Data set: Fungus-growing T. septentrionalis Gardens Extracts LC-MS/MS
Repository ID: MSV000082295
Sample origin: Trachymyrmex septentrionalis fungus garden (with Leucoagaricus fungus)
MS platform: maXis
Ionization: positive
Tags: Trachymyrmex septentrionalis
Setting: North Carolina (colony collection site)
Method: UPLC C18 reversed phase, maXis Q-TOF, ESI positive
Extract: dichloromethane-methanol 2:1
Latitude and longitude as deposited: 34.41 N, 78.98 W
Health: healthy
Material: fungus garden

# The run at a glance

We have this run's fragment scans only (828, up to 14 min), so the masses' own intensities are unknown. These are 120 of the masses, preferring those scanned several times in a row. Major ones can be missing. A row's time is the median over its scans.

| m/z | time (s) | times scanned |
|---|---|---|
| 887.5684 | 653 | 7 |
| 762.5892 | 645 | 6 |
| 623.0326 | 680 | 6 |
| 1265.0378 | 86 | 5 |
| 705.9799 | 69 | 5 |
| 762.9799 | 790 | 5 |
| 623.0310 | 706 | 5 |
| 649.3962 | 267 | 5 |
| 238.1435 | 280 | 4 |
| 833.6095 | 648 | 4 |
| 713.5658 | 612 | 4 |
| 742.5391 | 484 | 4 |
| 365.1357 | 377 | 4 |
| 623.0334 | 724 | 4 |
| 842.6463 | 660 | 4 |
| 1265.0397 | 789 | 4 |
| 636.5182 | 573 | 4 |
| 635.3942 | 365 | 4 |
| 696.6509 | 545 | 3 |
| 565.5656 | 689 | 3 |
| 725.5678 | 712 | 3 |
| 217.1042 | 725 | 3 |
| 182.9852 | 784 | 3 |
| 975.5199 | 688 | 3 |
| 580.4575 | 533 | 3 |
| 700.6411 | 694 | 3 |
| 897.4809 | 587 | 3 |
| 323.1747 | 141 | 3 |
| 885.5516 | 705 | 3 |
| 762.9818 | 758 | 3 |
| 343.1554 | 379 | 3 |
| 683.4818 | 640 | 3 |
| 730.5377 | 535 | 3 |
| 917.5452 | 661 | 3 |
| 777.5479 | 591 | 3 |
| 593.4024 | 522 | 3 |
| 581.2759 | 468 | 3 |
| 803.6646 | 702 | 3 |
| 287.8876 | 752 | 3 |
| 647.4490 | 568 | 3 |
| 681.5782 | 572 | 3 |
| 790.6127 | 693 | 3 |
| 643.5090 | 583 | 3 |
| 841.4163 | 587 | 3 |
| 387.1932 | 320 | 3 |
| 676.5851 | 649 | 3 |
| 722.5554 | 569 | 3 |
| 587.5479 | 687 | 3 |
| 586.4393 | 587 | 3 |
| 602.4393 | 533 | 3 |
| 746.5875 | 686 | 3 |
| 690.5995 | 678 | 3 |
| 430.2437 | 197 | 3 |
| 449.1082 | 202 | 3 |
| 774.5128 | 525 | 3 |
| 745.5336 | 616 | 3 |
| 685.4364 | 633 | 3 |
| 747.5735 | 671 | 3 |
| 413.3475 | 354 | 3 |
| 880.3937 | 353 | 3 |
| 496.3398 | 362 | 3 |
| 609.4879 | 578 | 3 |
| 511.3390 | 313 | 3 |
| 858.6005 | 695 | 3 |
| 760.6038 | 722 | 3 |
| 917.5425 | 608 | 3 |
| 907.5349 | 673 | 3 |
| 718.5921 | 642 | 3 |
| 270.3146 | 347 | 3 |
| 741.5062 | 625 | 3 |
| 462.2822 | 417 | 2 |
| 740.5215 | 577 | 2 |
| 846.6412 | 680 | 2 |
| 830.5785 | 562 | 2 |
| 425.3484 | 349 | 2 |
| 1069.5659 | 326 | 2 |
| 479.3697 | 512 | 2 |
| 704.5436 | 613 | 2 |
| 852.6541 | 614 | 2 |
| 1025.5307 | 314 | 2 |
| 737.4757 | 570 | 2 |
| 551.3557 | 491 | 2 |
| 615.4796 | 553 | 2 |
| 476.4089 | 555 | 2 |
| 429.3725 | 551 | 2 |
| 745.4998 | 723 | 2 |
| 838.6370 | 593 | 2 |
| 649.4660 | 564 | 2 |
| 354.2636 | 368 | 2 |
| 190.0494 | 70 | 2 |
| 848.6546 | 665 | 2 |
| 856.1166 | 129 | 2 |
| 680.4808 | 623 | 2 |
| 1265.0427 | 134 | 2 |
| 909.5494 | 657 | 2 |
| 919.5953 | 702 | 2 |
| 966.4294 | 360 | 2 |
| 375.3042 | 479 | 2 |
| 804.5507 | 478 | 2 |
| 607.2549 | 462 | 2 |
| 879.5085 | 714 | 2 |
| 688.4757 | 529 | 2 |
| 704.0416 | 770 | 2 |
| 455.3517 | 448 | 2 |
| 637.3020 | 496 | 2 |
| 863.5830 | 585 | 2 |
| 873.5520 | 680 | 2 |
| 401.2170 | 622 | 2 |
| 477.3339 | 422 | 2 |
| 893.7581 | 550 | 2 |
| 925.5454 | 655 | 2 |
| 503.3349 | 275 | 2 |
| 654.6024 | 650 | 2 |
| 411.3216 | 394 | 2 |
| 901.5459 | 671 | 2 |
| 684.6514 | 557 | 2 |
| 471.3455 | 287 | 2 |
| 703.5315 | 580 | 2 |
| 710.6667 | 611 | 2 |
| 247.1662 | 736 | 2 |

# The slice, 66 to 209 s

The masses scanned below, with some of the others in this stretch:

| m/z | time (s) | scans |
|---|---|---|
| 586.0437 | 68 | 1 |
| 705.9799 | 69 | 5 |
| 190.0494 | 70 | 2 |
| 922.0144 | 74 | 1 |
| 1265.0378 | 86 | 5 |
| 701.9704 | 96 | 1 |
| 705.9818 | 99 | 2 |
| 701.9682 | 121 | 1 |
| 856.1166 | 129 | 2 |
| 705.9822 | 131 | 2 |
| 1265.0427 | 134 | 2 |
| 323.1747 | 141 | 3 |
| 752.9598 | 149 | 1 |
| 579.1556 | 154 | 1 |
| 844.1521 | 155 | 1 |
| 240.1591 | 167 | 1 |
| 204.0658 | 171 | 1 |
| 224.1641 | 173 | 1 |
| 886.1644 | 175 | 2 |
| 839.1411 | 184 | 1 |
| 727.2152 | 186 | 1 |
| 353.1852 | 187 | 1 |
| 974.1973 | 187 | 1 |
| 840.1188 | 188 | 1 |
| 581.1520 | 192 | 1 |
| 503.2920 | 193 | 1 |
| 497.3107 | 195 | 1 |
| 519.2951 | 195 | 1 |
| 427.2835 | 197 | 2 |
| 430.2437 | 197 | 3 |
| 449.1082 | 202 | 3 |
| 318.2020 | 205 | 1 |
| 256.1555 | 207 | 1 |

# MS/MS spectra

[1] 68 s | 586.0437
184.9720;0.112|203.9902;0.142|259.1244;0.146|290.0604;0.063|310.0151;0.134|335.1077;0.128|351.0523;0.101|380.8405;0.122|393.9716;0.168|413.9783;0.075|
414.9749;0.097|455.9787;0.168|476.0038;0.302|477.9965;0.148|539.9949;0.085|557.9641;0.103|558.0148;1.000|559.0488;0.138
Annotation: Neutral losses: C2H4 to 558.0148. Formula candidates: C15H23N3NaO16P2+, score 0.46.

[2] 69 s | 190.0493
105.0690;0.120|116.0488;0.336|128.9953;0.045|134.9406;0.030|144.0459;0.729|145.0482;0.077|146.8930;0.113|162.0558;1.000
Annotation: Neutral losses: CO to 162.0558, C2H2O3 to 116.0488.

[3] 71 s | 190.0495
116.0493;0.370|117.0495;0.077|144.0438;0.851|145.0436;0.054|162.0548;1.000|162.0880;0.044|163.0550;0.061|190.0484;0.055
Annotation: Likely Kynurenic acid, O=C(O)c1cc(=O)c2ccccc2[nH]1 (C10H7NO3, [M+H]+). Class: Quinolines and derivatives.
Structure candidates for C10H7NO3 [M+H]+, most likely first:
  Kynurenic acid, O=C(O)c1cc(=O)c2ccccc2[nH]1 (0.78)
  8-hydroxy-2-quinolinecarboxylic acid, O=C(O)c1ccc2cccc(O)c2n1 (0.05)
  other (0.17)
Fragment ions:
  116.0493 = C8H6N+ loss of C2H2O3
  144.0438 = C9H6NO+ loss of CH2O2
  162.0548 = C9H8NO2+ loss of CO
  190.0484 = C10H8NO3+ (precursor)

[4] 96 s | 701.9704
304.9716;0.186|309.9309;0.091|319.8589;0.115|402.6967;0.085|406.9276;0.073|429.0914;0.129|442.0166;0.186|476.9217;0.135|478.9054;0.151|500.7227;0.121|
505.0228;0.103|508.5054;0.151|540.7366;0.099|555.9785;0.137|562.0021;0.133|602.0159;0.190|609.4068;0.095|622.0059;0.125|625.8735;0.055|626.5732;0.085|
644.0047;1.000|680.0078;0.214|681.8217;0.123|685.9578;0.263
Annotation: C20H23BrFKNO18+ fits the precursor's mass; [M+K]+ of C20H23BrFNO18. Structure not assigned.
Fragment ions:
  555.9785 = C13H19BrNO18+
  562.0021 = C16H21BrNO16+
  602.0159 = C19H22BrFNO15+ loss of CHKO3
  622.0059 = C18H22BrFNO17+ loss of C2HKO
  644.0047 = C20H23BrNO18+ loss of FK
  685.9578 = C20H21BrFKO18+•

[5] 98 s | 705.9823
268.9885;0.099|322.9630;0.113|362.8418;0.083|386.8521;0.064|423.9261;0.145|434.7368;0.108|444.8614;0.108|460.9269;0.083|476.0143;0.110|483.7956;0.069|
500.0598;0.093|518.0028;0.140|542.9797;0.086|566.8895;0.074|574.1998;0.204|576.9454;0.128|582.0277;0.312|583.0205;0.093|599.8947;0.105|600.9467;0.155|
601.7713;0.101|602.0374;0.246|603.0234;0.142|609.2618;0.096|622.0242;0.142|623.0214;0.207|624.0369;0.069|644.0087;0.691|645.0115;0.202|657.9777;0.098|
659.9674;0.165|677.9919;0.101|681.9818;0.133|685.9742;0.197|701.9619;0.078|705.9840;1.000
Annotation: Neutral losses: HF to 685.9742, CO to 677.9919, CH4S to 657.9777.

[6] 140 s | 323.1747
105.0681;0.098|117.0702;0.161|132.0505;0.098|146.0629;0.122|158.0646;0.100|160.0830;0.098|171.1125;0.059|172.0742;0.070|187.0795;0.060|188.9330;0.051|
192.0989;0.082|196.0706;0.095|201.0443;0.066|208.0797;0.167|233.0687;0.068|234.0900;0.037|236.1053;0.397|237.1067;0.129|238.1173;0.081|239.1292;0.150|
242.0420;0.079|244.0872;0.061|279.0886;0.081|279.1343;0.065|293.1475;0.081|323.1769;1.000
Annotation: C20H23N2O2+; most likely C20H22N2O2 as [M+H]+. No structure assigned.

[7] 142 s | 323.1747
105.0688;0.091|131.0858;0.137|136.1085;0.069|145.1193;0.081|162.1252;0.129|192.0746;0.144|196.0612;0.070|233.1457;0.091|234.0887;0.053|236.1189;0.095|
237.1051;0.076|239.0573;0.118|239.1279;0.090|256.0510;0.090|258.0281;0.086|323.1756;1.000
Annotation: Composition C20H23N2O2+; not identified further. A better scan would help confirm this.

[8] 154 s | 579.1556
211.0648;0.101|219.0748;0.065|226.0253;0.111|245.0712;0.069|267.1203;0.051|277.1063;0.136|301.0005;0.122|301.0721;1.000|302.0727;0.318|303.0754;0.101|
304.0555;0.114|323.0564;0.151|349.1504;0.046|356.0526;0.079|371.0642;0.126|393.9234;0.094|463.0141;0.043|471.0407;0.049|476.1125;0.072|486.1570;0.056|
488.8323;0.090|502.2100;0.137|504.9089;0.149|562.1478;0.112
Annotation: Best ion formula, uncertain: C36H30NaO2P2+. A better scan would help confirm this. Much of the strong signal is not assigned to this ion.

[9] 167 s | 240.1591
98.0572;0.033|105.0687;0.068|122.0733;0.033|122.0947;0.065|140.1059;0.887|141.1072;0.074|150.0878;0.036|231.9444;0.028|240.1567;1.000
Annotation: Formula candidates: C13H22NO3+, score 0.33.

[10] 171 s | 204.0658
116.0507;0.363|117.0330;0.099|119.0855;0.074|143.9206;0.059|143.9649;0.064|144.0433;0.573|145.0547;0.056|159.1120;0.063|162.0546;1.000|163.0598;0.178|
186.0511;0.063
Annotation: C11H10NO3+; most likely C11H9NO3 as [M+H]+. No structure assigned. Class: Quinolines and derivatives.
Structure candidates for C11H9NO3 [M+H]+, most likely first:
  (2-oxo-1H-quinolin-8-yl) acetate, CC(=O)Oc1cccc2ccc(=O)[nH]c12 (0.15)
  other (0.85)
Fragment ions:
  116.0507 = C8H6N+ loss of C3H4O3
  117.0330 = C8H5O+ loss of C3H5NO2
  144.0433 = C9H6NO+ loss of C2H4O2
  162.0546 = C9H8NO2+ loss of C2H2O

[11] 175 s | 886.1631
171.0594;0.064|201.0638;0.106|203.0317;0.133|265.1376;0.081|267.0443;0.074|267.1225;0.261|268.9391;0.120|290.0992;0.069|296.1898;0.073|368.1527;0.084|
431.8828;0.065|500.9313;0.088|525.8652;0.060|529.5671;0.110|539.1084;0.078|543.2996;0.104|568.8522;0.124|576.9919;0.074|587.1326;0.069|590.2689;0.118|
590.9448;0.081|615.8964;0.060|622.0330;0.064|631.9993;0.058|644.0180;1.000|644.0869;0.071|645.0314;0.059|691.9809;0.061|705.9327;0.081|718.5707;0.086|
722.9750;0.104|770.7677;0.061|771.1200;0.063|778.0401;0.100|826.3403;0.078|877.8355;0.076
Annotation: C29H43N7O17P3S+; most likely C29H42N7O17P3S as [M+H]+. No structure assigned.

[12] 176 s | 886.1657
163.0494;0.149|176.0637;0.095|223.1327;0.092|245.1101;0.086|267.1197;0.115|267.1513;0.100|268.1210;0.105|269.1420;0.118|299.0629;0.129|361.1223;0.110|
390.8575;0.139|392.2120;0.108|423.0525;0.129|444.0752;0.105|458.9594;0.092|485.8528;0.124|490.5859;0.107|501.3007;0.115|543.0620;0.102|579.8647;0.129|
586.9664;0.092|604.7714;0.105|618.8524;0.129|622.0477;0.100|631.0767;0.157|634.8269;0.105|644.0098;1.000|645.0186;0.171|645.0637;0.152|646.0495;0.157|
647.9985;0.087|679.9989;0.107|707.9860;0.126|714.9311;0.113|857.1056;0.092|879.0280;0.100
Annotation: Best ion formula, uncertain: C29H43N7O17P3S+. A better scan would help confirm this.

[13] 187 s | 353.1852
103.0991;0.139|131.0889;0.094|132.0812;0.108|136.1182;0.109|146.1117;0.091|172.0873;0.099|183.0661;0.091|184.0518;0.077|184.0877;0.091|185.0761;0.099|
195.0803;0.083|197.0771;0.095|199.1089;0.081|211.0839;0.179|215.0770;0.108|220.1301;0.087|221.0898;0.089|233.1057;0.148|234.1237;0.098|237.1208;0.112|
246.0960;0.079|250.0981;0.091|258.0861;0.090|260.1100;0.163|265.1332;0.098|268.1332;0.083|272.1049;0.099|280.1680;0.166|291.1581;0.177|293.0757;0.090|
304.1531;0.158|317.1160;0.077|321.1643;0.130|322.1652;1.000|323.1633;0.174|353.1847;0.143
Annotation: C21H25N2O3+; most likely C21H24N2O3 as [M+H]+. No structure assigned.

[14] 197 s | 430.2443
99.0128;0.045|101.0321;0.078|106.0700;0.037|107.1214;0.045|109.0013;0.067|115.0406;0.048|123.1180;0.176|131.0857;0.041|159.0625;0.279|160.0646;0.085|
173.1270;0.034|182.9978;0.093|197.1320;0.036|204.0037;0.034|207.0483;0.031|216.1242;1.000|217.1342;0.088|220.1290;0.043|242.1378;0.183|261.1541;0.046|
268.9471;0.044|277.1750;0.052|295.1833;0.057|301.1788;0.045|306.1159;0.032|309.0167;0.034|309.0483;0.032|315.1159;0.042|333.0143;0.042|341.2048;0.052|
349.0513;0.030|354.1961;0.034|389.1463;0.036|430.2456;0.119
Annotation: Best ion formula, uncertain: C21H36NO8+. A better scan would help confirm this.
Fragment ions:
  123.1180 = C9H15+
  131.0857 = C10H11+
  216.1242 = C10H18NO4+
  242.1378 = C12H20NO4+
  301.1788 = C19H25O3+
  430.2456 = C21H36NO8+ (precursor)

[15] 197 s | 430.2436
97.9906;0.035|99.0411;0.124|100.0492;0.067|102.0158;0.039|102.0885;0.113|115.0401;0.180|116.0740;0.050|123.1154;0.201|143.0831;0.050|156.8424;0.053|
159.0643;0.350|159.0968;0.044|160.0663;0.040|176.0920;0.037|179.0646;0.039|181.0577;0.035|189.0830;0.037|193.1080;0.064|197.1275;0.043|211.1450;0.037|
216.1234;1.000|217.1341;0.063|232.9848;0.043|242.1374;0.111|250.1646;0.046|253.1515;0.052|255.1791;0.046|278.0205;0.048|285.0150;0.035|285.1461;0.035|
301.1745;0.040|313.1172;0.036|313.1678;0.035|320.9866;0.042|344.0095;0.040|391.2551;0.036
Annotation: Best ion formula, uncertain: C21H36NO8+.
Fragment ions:
  115.0401 = C5H7O3+
  159.0643 = C7H11O4+
  193.1080 = C8H17O5+
  216.1234 = C10H18NO4+
  242.1374 = C12H20NO4+
  250.1646 = C11H24NO5+

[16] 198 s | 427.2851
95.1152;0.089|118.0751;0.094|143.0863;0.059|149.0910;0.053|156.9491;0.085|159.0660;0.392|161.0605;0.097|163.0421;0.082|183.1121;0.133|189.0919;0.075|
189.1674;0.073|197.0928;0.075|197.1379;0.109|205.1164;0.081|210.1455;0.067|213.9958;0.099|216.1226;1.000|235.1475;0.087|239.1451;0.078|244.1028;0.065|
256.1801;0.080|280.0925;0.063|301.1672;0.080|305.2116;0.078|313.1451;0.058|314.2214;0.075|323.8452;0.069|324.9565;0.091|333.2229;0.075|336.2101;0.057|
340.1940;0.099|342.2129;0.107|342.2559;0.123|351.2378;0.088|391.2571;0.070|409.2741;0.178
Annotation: Neutral losses: H2O to 409.2741. By mass alone: 149.0910 C5H13N2O3+, 143.0863 C11H11+.

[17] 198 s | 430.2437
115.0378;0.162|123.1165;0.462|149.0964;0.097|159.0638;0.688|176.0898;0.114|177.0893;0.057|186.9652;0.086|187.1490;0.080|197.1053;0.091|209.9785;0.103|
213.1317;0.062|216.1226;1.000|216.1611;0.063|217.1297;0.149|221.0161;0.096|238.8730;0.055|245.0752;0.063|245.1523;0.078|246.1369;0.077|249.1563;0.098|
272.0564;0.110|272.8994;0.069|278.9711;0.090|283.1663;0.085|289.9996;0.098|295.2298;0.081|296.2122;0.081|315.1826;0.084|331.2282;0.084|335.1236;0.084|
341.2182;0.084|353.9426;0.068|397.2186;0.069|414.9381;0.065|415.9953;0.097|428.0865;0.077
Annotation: Best ion formula, uncertain: C21H36NO8+. A better scan would help confirm this.
Fragment ions:
  123.1165 = C9H15+
  149.0964 = C10H13O+
  187.1490 = C14H19+
  216.1226 = C10H18NO4+
  216.1611 = C11H22NO3+
  341.2182 = C15H33O8+ loss of C6H3N

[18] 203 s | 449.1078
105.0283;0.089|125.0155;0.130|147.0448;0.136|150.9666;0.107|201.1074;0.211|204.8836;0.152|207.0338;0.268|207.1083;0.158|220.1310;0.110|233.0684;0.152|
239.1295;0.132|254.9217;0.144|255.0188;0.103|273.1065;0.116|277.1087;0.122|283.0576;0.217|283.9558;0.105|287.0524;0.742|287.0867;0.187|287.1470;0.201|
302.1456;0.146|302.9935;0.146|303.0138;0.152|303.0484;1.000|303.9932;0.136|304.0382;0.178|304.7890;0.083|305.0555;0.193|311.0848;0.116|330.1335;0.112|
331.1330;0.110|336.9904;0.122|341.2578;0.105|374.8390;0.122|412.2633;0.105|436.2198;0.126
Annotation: Composition C21H21O11+; not identified further. A better scan would help confirm this. Much of the strong signal is not assigned to this ion.

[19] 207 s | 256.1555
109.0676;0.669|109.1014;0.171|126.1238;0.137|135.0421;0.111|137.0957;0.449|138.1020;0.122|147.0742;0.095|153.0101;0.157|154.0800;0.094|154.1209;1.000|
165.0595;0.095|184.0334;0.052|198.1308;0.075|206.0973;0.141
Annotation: Best ion formula, uncertain: C13H22NO4+. A better scan would help confirm this.

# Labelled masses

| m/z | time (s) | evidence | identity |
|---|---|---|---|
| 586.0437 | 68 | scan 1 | unknown |
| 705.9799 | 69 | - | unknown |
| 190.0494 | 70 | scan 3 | likely Kynurenic acid, C10H7NO3 [M+H]+ |
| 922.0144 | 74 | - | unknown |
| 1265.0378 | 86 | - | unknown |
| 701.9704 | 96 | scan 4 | probably C20H23BrFNO18 [M+K]+ |
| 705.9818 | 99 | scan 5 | unknown |
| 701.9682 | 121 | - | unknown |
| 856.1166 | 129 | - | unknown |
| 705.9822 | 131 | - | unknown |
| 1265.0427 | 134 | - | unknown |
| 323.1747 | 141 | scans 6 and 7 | probably C20H22N2O2 [M+H]+ |
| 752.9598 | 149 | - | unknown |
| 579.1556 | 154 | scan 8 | tentatively C36H30NaO2P2+ (the spectrum may be mixed) |
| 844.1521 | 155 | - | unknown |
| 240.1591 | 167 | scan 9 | unknown |
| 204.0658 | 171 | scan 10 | probably C11H9NO3 [M+H]+ |
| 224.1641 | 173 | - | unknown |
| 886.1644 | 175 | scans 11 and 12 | probably C29H42N7O17P3S [M+H]+ |
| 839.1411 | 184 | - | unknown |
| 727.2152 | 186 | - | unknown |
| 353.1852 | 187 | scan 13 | probably C21H24N2O3 [M+H]+ |
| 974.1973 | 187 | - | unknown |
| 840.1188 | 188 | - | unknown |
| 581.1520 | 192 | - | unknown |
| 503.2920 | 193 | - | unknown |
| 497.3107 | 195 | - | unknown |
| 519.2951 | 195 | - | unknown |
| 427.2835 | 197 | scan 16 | unknown |
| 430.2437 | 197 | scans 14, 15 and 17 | tentatively C21H36NO8+ |
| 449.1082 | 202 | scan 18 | probably C21H21O11+ (the spectrum may be mixed) |
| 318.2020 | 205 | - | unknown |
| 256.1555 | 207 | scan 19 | tentatively C13H22NO4+ |